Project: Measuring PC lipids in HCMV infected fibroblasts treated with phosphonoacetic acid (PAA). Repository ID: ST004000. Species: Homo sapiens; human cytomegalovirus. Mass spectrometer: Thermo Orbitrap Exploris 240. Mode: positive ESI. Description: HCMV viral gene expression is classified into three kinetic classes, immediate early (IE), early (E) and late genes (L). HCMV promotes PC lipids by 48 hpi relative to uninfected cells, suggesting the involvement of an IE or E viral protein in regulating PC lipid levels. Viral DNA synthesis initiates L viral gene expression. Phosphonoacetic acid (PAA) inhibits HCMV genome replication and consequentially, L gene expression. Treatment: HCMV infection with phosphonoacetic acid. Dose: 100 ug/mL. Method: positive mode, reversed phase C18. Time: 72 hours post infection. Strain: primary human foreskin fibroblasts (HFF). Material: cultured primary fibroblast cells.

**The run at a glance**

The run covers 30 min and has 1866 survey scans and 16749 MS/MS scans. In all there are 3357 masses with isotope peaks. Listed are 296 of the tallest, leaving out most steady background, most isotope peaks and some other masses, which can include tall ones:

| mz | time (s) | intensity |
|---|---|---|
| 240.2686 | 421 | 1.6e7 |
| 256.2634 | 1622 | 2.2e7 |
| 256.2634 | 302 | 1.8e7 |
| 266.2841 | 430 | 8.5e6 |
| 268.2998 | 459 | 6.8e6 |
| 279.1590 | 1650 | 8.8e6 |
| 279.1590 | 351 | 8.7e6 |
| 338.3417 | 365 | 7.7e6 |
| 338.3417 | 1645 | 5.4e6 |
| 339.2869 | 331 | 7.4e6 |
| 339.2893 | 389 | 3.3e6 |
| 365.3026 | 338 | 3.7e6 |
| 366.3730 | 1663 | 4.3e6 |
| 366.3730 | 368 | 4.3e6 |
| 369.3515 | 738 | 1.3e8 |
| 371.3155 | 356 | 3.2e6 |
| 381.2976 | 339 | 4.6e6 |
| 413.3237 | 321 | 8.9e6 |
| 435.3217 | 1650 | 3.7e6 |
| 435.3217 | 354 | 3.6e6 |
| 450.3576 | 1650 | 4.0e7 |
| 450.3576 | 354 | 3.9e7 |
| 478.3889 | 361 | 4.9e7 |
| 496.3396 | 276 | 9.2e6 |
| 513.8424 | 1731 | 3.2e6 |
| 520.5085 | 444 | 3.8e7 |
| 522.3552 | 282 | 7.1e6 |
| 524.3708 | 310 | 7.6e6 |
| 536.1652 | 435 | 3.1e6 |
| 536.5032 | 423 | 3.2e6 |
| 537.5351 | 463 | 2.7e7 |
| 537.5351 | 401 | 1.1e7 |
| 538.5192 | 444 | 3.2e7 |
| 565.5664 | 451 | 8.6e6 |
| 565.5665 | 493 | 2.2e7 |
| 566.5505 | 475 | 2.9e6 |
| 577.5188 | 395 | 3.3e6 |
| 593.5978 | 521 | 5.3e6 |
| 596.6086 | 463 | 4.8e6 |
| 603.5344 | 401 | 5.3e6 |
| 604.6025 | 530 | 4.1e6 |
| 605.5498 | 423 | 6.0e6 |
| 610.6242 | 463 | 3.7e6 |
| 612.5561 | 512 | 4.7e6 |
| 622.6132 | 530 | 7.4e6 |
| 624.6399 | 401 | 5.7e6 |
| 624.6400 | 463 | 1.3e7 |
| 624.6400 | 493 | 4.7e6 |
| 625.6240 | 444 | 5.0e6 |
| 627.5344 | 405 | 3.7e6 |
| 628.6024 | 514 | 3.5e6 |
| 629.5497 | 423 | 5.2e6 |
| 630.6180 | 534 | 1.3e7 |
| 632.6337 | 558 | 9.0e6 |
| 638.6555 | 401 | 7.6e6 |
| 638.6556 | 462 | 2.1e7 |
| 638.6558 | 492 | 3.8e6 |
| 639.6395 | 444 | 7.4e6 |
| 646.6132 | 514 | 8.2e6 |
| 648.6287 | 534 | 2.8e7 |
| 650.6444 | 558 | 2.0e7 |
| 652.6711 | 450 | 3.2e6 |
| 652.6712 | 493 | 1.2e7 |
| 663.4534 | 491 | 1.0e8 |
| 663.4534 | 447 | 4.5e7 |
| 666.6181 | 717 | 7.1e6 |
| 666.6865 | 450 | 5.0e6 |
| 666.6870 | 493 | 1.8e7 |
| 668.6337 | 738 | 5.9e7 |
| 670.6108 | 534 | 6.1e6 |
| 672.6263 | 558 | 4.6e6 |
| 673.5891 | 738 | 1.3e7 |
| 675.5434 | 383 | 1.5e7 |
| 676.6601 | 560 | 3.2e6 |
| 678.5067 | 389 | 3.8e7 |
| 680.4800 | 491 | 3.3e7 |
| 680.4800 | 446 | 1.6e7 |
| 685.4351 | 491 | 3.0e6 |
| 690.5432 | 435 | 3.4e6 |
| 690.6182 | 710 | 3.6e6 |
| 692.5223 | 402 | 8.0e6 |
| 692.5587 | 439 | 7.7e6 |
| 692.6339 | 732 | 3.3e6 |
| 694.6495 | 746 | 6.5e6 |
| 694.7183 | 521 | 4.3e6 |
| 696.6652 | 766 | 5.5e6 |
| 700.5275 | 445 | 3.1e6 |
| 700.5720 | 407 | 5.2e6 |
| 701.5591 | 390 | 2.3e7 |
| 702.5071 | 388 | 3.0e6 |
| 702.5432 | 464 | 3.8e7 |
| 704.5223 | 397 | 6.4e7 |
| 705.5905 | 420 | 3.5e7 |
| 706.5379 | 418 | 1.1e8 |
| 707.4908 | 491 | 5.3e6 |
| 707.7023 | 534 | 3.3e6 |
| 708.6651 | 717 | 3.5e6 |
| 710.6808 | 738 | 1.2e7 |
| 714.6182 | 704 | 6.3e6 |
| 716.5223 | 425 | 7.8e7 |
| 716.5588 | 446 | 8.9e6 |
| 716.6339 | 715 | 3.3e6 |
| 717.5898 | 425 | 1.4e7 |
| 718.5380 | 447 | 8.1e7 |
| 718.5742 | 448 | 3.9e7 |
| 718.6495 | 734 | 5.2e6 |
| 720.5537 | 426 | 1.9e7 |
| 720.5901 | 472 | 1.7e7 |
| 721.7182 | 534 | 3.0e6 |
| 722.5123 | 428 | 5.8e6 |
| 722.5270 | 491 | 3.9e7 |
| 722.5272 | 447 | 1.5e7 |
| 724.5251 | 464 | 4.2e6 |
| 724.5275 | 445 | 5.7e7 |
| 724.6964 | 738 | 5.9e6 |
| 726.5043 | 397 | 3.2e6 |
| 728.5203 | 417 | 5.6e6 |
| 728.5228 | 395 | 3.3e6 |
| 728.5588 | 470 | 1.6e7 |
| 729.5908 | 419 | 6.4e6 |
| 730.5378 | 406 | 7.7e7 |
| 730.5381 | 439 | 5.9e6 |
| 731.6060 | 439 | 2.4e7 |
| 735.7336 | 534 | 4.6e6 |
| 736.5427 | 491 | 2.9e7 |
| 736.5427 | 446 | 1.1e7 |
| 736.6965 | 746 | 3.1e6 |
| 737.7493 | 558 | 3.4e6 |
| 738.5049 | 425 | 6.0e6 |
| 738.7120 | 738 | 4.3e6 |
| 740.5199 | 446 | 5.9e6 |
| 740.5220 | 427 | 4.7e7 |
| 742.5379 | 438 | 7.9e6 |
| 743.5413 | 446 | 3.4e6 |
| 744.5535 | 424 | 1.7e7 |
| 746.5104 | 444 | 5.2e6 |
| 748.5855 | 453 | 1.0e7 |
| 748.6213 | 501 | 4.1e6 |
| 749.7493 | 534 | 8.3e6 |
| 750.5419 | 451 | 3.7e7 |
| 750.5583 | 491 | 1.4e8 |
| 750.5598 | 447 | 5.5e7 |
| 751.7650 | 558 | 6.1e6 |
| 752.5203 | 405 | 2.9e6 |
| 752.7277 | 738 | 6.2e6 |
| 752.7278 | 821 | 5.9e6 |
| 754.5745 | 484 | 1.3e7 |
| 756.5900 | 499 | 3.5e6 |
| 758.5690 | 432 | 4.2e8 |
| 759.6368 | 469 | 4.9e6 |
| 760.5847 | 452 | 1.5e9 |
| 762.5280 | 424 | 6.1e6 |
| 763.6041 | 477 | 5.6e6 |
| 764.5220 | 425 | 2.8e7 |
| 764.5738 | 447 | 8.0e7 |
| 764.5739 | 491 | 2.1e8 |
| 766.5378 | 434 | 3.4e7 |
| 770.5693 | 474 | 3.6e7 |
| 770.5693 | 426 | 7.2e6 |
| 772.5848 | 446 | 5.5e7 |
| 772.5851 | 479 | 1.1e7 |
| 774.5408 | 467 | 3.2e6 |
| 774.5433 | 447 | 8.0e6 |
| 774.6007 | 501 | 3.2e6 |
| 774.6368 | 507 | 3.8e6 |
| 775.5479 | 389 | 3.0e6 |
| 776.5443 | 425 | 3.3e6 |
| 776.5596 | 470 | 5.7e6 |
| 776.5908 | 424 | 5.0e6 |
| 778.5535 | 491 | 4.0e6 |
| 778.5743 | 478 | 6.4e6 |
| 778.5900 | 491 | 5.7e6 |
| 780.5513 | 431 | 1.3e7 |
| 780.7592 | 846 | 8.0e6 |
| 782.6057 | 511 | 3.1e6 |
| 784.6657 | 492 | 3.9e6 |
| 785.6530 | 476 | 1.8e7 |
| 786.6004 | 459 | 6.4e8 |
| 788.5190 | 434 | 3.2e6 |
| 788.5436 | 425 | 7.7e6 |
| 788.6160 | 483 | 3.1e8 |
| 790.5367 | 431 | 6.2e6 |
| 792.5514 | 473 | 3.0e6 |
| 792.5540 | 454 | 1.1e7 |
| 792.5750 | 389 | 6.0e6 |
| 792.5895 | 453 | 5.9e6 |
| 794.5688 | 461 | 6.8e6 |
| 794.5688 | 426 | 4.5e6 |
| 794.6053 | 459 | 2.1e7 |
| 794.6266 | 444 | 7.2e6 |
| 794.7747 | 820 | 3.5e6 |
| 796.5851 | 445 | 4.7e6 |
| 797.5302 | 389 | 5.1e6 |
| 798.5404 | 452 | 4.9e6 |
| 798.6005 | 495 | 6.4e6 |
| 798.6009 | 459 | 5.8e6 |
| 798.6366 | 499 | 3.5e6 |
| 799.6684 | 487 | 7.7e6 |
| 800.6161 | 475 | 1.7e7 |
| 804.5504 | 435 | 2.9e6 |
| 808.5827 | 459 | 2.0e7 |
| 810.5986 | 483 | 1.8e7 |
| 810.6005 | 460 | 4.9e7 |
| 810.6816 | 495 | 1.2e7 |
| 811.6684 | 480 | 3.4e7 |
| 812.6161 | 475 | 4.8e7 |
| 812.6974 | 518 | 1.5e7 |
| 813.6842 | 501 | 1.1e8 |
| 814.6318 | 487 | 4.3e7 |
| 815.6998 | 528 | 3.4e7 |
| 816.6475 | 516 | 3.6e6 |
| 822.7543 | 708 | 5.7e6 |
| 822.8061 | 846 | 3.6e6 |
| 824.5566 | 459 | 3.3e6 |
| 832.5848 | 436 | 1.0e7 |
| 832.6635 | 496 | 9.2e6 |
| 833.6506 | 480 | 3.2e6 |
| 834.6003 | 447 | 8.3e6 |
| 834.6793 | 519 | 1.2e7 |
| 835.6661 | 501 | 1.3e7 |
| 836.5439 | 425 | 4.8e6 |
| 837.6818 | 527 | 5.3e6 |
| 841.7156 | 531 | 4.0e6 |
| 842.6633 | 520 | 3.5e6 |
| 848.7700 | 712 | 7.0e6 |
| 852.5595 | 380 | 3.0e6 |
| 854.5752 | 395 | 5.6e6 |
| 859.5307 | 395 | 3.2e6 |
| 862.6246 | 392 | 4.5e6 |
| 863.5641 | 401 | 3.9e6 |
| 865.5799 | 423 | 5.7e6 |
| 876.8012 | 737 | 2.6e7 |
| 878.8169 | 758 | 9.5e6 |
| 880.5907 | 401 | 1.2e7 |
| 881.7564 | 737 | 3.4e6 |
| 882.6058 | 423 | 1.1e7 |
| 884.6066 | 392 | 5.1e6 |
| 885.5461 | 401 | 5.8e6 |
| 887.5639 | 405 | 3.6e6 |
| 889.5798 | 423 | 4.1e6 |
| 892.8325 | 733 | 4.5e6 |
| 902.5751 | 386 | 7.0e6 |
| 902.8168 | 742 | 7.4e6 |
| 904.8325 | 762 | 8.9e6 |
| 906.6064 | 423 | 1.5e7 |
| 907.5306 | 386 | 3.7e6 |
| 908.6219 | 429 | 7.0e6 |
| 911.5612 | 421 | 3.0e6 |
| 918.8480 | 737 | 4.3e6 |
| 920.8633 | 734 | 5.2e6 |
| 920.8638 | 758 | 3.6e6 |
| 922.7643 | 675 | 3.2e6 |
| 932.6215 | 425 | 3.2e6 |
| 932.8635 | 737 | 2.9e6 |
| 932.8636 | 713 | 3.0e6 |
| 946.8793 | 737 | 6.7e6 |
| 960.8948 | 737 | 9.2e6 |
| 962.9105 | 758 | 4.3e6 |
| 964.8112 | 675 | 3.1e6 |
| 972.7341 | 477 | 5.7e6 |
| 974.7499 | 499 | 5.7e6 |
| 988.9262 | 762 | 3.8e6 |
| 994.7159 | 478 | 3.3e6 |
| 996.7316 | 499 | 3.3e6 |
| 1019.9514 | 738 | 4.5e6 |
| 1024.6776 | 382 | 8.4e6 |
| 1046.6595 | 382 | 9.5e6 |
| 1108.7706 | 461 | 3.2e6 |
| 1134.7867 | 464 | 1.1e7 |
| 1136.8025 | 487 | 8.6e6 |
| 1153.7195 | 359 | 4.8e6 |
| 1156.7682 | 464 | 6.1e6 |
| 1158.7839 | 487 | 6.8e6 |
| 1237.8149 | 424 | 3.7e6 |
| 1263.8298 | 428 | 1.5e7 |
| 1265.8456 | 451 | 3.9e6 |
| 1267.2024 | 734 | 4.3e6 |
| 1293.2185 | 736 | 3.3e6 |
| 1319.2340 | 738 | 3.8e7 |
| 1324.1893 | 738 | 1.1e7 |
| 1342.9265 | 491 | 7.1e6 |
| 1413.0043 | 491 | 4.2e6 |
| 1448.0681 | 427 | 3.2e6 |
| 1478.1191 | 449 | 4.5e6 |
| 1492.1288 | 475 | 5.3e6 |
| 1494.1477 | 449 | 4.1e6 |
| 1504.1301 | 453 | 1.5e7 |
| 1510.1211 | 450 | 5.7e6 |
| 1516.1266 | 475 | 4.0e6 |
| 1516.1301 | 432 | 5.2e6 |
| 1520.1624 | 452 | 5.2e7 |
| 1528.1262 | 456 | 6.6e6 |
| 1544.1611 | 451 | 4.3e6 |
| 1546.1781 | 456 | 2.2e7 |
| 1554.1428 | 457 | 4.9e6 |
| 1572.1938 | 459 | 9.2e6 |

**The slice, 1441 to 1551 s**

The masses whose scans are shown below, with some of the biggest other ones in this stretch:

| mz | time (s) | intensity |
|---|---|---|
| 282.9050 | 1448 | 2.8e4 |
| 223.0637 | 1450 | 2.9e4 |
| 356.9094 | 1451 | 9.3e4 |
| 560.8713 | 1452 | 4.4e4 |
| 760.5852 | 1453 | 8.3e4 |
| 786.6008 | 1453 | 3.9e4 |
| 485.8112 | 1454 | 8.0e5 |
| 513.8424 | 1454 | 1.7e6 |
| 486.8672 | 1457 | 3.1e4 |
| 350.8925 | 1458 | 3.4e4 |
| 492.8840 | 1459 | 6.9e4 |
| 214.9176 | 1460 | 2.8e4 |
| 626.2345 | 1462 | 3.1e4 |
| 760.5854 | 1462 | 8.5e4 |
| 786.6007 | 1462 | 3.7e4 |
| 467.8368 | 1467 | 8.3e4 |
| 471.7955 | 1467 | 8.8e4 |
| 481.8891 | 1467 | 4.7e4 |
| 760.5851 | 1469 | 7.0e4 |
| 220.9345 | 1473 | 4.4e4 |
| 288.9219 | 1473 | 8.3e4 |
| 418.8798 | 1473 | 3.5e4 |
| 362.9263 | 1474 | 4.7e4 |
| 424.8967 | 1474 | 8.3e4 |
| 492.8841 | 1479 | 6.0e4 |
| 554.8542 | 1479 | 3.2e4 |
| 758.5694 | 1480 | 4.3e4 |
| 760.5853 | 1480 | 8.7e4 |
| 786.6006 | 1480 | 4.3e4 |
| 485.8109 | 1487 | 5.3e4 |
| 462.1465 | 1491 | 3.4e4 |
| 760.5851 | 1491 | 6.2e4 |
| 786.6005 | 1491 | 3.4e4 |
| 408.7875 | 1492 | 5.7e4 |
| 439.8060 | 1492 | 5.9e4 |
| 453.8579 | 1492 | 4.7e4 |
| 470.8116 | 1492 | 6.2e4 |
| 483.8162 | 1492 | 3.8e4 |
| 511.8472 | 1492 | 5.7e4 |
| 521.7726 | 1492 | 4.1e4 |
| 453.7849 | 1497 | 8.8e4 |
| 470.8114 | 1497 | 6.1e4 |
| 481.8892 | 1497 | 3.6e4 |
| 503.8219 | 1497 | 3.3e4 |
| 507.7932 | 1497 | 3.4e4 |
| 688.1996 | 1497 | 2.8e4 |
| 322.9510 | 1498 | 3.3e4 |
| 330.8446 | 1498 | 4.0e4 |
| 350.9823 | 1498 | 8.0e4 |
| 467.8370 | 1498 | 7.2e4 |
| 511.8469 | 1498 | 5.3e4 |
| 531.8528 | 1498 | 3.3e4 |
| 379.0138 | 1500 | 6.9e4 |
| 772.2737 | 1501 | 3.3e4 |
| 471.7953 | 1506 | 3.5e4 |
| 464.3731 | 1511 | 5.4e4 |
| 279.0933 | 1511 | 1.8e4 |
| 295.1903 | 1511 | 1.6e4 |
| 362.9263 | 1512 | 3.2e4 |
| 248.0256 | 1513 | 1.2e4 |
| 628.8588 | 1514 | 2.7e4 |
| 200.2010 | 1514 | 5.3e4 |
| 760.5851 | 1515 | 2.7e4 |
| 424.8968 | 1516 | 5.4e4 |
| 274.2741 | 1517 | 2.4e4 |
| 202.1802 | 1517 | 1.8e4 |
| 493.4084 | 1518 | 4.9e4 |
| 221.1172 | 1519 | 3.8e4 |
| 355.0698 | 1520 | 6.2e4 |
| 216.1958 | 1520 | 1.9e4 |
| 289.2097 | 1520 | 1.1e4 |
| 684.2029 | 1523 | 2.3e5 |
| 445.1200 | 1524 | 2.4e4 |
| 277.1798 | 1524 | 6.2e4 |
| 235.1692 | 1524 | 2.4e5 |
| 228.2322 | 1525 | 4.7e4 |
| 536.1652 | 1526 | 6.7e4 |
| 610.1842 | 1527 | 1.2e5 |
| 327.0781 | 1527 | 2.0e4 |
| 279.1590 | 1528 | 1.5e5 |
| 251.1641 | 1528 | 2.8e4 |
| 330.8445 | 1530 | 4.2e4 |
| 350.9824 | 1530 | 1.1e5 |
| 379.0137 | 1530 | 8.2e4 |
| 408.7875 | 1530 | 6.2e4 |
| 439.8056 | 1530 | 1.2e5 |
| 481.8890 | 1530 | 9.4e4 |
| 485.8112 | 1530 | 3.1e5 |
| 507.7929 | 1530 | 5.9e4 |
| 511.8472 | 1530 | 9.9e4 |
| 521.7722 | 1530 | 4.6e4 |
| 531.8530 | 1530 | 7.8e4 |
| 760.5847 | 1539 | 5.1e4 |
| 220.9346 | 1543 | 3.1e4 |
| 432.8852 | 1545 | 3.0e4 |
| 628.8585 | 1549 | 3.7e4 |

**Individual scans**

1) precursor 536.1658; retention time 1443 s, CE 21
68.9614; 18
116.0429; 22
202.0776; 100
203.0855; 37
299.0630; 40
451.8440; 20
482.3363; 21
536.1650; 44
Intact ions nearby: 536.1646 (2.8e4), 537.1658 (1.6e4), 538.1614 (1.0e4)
Likely siloxane background ion. A better scan would help confirm this.

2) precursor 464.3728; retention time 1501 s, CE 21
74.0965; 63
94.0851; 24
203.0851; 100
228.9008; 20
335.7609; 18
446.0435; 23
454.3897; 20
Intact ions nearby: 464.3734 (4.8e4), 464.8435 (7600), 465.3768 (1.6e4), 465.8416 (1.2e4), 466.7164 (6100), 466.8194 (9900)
The ion is C28H50NO4+. A better scan would help confirm this.

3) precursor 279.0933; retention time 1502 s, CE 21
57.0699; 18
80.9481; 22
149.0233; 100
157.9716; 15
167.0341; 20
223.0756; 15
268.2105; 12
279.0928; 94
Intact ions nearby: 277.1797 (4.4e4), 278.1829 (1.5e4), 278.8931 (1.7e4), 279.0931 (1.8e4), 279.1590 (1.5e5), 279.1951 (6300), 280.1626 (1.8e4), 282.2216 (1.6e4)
Ion formula probably C18H16OP+. The call may need more than this one scan. Some main peaks are unassigned, so the spectrum may be mixed. The spectrum may be mixed.

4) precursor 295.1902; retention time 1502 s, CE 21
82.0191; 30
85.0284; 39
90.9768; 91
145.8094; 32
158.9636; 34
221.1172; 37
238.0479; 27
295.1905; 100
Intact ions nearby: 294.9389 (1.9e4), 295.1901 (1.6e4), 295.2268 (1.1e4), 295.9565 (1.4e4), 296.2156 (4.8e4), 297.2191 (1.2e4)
Ion formula probably C17H27O4+. This ion alone may not settle the call. The spectrum may be mixed.

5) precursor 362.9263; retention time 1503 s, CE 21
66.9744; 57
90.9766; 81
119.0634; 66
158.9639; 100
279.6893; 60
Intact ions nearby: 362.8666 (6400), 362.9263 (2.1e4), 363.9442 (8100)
Likely salt cluster ion.

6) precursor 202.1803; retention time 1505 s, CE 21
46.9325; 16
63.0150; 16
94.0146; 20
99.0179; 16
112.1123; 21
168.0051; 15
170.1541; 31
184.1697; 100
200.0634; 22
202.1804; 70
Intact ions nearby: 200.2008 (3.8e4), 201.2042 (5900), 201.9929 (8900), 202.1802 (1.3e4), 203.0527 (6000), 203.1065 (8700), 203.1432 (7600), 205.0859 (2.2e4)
Likely formula C11H23NO2 ([M+H]+, ion C11H24NO2+). A better scan would help confirm this.
Candidates for C11H23NO2 [M+H]+, with the chance of each: 11-aminoundecanoicacid, NCCCCCCCCCCC(=O)O (26%) | other (74%)
Assigned peaks: 202.1804 C11H24NO2+ precursor | 184.1697 C11H22NO+ (H2O lost) | 170.1541 C10H20NO+ (CH4O lost) | 112.1123 C7H14N+ (C4H10O2 lost)

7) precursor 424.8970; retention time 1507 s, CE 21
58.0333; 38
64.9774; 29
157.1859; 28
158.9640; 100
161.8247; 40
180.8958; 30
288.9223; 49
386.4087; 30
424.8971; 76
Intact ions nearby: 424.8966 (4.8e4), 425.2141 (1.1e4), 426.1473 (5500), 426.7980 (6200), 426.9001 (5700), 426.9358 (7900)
Likely inorganic or metal-containing ion.

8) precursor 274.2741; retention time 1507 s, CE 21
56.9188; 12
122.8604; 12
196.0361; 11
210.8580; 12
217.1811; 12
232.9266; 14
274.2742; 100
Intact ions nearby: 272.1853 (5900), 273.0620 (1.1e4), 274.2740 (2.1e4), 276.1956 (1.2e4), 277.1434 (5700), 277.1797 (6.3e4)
Ion formula probably C16H36NO2+.

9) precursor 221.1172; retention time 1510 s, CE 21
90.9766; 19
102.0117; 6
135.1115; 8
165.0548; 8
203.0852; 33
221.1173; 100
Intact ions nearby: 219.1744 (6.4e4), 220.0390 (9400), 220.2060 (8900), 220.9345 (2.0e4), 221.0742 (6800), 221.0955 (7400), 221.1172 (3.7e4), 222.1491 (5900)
Ion formula probably C13H17O3+. May be an in-source fragment.

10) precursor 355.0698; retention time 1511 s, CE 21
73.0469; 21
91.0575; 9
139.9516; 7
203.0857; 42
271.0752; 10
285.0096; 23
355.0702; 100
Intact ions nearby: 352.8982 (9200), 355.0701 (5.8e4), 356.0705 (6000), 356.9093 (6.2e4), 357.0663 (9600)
Likely siloxane background ion.

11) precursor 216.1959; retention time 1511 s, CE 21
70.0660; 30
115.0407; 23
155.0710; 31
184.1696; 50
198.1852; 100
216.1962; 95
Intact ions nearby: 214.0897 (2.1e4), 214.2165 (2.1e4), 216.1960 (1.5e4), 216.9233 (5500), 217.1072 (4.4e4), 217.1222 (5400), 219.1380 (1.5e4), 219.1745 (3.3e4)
Likely formula C12H25NO2 ([M+H]+, ion C12H26NO2+).
Assigned peaks: 216.1962 C12H26NO2+ precursor | 198.1852 C12H24NO+ (H2O lost) | 184.1696 C11H22NO+ (CH4O lost) | 70.0660 C4H8N+

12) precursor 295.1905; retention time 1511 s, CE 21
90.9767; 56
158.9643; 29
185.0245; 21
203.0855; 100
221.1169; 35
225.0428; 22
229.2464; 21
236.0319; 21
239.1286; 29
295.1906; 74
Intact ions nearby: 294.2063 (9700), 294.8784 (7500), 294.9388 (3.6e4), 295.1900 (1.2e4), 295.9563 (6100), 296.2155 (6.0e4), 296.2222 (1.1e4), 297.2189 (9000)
Ion formula probably C17H27O4+. This ion alone may not settle the call. Some main peaks are unassigned, so the spectrum may be mixed. The spectrum may be mixed.

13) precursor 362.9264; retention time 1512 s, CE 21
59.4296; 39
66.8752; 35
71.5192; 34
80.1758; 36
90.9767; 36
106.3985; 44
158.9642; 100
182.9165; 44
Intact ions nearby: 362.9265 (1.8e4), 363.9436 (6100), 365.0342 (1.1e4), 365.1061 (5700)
Likely salt cluster ion. A better scan would help confirm this.

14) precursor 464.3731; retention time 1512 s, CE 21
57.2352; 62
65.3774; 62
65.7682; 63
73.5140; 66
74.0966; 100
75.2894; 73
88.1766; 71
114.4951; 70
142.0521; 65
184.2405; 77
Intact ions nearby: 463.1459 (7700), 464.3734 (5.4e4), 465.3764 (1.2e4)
The ion is C28H50NO4+. A better scan would help confirm this. Some main peaks are unassigned, so the spectrum may be mixed.

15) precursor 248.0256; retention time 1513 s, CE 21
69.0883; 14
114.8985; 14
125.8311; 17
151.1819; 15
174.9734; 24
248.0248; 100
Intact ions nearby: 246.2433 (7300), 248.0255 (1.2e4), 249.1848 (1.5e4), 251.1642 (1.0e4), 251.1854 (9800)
Likely inorganic or metal-containing ion.

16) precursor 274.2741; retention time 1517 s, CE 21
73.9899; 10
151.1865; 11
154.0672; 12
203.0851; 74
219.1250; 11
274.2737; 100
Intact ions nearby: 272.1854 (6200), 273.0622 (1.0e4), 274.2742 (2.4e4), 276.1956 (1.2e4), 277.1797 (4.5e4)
Ion formula probably C16H36NO2+. Some main peaks are unassigned, so the spectrum may be mixed.

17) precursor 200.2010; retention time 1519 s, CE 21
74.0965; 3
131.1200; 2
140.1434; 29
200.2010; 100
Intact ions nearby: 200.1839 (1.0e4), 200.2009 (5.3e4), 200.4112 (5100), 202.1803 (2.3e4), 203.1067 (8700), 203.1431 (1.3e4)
Likely formula C12H25NO ([M+H]+, ion C12H26NO+).
Assigned peaks: 200.2010 C12H26NO+ precursor | 140.1434 C9H18N+ (C3H8O lost) | 74.0965 C4H12N+

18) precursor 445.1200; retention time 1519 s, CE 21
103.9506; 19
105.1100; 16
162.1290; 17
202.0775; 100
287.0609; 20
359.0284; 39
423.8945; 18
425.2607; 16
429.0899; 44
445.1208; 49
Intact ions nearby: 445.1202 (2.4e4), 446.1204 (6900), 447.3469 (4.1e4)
Likely siloxane background ion. A better scan would help confirm this.

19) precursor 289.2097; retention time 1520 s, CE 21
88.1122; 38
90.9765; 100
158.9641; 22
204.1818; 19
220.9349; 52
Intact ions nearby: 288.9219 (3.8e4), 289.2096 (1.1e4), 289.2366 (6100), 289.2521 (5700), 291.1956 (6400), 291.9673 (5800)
Likely inorganic or metal-containing ion. The spectrum may be mixed.

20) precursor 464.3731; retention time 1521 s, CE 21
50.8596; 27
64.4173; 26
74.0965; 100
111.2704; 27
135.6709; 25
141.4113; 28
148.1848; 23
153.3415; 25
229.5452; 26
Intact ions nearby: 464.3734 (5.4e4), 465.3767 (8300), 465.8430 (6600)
Ion formula probably C28H50NO4+. A better scan would help confirm this. Some main peaks are unassigned, so the spectrum may be mixed.

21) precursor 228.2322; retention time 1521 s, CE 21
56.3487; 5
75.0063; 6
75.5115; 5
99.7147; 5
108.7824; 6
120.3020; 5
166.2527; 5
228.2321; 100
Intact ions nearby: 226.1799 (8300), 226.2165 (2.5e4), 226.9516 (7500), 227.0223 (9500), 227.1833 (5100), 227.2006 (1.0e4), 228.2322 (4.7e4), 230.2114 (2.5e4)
Ion formula probably C14H30NO+. A better scan would help confirm this.

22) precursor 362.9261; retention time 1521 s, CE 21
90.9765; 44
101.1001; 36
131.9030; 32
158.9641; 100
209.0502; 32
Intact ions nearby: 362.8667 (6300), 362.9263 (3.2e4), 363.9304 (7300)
Likely salt cluster ion.

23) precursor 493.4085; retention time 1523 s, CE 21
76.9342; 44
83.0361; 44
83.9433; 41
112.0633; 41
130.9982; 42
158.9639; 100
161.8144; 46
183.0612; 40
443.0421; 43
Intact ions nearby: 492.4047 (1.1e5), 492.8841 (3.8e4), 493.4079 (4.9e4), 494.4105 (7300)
Ion formula probably C30H54NO4+. The selected precursor is its M+1 isotope peak.

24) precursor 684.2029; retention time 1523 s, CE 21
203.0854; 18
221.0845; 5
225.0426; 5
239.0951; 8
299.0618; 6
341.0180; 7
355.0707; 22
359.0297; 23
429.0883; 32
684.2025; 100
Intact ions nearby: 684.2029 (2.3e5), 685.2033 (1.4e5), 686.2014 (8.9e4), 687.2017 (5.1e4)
Likely siloxane background ion.

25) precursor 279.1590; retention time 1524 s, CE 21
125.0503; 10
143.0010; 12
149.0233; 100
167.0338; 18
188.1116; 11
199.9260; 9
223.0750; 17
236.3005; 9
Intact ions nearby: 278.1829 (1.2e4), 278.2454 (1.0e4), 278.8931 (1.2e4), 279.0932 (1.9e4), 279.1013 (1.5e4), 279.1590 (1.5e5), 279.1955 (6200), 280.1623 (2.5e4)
Likely formula C16H22O4 ([M+H]+, ion C16H23O4+). Likely class: Benzene and substituted derivatives.
Candidates for C16H22O4 [M+H]+, with the chance of each: Diisobutyl phthalate, CC(C)COC(=O)c1ccccc1C(=O)OCC(C)C (18%) | Octyl hydrogen phthalate, CCCCCCCCOC(=O)c1ccccc1C(=O)O (5%) | Dibutyl phthalate, CCCCOC(=O)c1ccccc1C(=O)OCCCC (4%) | other (73%)
Assigned peaks: 167.0338 C8H7O4+ | 149.0233 C8H5O3+

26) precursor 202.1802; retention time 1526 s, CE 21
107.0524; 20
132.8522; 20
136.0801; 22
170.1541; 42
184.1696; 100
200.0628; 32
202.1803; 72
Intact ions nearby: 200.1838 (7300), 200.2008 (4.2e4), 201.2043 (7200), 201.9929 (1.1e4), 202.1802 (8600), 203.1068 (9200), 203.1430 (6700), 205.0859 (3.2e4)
Likely formula C11H23NO2 ([M+H]+, ion C11H24NO2+). The spectrum may be mixed.
Assigned peaks: 202.1803 C11H24NO2+ precursor | 184.1696 C11H22NO+ (H2O lost) | 170.1541 C10H20NO+ (CH4O lost)

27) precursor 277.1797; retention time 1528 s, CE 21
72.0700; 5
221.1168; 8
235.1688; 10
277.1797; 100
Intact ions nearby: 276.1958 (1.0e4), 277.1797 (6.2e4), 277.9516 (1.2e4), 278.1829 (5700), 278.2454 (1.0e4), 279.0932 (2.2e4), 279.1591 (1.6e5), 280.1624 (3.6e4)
The ion is C17H25O3+.
Assigned peaks: 277.1797 C17H25O3+ precursor | 235.1688 C15H23O2+ (C2H2O lost) | 221.1168 C13H17O3+ (C4H8 lost)

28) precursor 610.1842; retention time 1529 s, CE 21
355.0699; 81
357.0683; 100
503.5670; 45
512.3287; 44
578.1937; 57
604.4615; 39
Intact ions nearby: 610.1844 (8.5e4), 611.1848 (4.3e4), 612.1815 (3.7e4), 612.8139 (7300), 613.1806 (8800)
Likely siloxane background ion. A better scan would help confirm this.

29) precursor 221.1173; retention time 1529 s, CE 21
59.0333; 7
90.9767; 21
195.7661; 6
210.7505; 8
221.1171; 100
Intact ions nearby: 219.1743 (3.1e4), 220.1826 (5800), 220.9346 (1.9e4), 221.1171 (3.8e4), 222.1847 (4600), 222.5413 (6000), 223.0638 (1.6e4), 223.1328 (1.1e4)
Ion formula probably C13H17O3+. A better scan would help confirm this.

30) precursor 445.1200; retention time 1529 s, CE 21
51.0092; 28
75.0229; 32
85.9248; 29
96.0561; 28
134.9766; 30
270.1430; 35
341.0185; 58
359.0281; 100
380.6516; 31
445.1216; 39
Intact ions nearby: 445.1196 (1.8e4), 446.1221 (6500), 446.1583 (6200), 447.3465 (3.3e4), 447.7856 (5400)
Likely siloxane background ion. A better scan would help confirm this.

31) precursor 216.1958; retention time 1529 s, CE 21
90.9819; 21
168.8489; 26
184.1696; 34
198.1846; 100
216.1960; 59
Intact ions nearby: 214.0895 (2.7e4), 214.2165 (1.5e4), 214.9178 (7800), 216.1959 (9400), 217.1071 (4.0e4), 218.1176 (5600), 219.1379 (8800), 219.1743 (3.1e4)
Likely formula C12H25NO2 ([M+H]+, ion C12H26NO2+).
Candidates for C12H25NO2 [M+H]+, with the chance of each: butoctamide, CCCCC(CC)CNC(=O)CC(C)O (11%) | other (89%)
Assigned peaks: 216.1960 C12H26NO2+ precursor | 198.1846 C12H24NO+ (H2O lost) | 184.1696 C11H22NO+ (CH4O lost)

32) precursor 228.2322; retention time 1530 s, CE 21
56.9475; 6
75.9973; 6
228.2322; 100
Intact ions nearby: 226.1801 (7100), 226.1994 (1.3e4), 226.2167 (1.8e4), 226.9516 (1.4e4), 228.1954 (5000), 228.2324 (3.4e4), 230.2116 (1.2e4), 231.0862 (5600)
Ion formula probably C14H30NO+. A better scan would help confirm this.

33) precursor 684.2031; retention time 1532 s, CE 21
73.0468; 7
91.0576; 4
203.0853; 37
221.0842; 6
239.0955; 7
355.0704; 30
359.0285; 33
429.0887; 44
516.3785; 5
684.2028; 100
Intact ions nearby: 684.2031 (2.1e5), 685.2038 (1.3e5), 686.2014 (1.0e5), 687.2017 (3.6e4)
Likely siloxane background ion.

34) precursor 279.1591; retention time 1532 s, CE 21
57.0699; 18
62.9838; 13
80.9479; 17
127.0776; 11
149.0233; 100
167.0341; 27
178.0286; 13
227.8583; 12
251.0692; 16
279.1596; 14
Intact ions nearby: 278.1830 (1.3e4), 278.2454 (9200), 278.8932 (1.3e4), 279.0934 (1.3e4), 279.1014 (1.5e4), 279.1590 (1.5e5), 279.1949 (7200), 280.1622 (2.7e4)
The ion is C16H23O4+. Likely class: Benzene and substituted derivatives. A better scan would help confirm this.
Candidates for C16H22O4 [M+H]+, with the chance of each: O=C1CCC2(CC1)OOC1(O2)C2CC3CC(C2)CC1C3 (12%) | Octyl hydrogen phthalate, CCCCCCCCOC(=O)c1ccccc1C(=O)O (4%) | Diisobutyl phthalate, CC(C)COC(=O)c1ccccc1C(=O)OCC(C)C (4%) | Dibutyl phthalate, CCCCOC(=O)c1ccccc1C(=O)OCCCC (3%) | other (77%)
Assigned peaks: 279.1596 C16H23O4+ precursor | 167.0341 C8H7O4+ | 149.0233 C8H5O3+ | 57.0699 C4H9+

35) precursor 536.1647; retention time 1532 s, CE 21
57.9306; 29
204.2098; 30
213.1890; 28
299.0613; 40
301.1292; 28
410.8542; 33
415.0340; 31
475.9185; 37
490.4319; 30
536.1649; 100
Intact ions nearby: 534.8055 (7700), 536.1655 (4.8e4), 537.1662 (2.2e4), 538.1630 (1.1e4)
Likely siloxane background ion. A better scan would help confirm this.

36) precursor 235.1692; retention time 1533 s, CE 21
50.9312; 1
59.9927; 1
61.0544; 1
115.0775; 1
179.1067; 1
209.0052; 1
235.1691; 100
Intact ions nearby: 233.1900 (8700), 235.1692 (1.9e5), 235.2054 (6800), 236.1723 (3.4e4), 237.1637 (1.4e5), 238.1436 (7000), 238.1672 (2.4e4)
The ion is C15H23O2+. A better scan would help confirm this.

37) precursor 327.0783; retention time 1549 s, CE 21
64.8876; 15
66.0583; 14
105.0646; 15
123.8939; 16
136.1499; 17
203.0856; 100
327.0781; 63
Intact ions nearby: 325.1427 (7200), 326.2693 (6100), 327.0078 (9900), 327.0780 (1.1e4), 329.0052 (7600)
Candidate ion formulas, none certain: C18H16O4P+, score 0.10. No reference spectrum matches.

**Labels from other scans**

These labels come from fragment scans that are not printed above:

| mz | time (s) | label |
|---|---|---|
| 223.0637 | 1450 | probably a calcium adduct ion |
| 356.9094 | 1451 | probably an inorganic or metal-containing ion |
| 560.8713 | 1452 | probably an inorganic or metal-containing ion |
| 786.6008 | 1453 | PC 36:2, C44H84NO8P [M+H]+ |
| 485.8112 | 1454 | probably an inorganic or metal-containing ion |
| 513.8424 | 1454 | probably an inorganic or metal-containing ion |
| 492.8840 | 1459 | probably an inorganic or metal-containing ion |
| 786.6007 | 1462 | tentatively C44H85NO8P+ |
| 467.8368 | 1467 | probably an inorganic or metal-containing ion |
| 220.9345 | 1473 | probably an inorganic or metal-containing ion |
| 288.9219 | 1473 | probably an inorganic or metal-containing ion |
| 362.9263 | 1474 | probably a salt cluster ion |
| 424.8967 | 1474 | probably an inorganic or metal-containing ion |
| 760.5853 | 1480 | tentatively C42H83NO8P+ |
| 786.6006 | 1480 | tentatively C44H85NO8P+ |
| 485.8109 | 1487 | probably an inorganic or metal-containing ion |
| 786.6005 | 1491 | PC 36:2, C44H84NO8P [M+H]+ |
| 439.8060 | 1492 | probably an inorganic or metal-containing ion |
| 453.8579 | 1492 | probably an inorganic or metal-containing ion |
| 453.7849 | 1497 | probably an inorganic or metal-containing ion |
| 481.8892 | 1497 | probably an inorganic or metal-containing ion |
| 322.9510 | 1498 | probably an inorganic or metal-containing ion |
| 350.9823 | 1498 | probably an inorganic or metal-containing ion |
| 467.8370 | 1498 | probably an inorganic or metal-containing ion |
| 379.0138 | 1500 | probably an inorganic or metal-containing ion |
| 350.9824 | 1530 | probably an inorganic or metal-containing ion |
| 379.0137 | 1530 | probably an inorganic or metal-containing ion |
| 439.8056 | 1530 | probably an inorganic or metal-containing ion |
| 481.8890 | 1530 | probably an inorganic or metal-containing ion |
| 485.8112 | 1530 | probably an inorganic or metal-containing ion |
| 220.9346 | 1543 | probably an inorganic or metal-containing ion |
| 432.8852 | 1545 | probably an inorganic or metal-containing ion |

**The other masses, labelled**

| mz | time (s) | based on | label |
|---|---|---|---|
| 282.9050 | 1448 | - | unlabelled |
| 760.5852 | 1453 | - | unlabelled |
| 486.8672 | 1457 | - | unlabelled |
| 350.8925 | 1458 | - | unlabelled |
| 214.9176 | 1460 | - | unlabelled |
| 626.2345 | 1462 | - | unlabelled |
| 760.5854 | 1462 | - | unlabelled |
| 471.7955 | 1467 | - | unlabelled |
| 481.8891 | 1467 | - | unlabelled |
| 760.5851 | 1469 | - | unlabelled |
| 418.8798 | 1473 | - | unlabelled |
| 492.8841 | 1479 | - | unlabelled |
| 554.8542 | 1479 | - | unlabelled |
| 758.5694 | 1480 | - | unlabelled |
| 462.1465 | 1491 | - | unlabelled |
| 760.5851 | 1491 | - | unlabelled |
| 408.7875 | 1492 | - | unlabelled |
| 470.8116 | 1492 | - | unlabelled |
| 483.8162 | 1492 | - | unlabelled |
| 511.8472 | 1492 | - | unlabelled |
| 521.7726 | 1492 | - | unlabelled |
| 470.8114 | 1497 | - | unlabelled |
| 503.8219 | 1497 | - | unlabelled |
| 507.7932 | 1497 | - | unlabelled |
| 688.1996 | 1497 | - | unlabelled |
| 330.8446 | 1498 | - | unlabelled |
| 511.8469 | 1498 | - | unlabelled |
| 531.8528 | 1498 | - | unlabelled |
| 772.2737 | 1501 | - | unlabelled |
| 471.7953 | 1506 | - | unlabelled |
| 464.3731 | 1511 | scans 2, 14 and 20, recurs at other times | probably C28H50NO4+ (perhaps background, or a peak's tail) |
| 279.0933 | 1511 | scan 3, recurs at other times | tentatively C18H16OP+ (the spectrum may be mixed) (perhaps background, or a peak's tail) |
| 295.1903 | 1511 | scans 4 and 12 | tentatively C17H27O4+ (the spectrum may be mixed) |
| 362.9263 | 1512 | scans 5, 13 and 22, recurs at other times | probably a salt cluster ion (perhaps background, or a peak's tail) |
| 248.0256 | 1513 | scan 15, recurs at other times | probably an inorganic or metal-containing ion (perhaps background, or a peak's tail) |
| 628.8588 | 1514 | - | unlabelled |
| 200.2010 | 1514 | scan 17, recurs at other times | probably C12H25NO [M+H]+ (perhaps background, or a peak's tail) |
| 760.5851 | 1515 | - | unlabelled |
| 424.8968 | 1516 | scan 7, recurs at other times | probably an inorganic or metal-containing ion (perhaps background, or a peak's tail) |
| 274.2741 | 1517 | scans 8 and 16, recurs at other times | tentatively C16H36NO2+ (perhaps background, or a peak's tail) |
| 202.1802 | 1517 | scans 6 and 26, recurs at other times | probably C11H23NO2 [M+H]+ (perhaps background, or a peak's tail) |
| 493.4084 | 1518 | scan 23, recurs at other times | perhaps an isotope peak of C30H54NO4+ (perhaps background, or a peak's tail) |
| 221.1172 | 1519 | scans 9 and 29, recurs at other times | tentatively C13H17O3+ (perhaps background, or a peak's tail) |
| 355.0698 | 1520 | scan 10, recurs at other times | probably a siloxane background ion (perhaps background, or a peak's tail) |
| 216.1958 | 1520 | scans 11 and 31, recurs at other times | probably C12H25NO2 [M+H]+ (perhaps background, or a peak's tail) |
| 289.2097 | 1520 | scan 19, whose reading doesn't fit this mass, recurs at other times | unlabelled (perhaps background, or a peak's tail) |
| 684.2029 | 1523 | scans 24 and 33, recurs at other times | probably a siloxane background ion (perhaps background, or a peak's tail) |
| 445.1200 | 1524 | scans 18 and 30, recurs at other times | probably a siloxane background ion (perhaps background, or a peak's tail) |
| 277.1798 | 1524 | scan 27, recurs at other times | C17H25O3+ (perhaps background, or a peak's tail) |
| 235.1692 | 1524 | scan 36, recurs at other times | probably C15H23O2+ (perhaps background, or a peak's tail) |
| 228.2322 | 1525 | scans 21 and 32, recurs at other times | tentatively C14H30NO+ (perhaps background, or a peak's tail) |
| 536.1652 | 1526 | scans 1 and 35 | probably a siloxane background ion |
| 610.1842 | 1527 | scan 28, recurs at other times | probably a siloxane background ion (perhaps background, or a peak's tail) |
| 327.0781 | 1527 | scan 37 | unlabelled |
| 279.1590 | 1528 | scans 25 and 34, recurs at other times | probably C16H22O4 [M+H]+ (perhaps background, or a peak's tail) |
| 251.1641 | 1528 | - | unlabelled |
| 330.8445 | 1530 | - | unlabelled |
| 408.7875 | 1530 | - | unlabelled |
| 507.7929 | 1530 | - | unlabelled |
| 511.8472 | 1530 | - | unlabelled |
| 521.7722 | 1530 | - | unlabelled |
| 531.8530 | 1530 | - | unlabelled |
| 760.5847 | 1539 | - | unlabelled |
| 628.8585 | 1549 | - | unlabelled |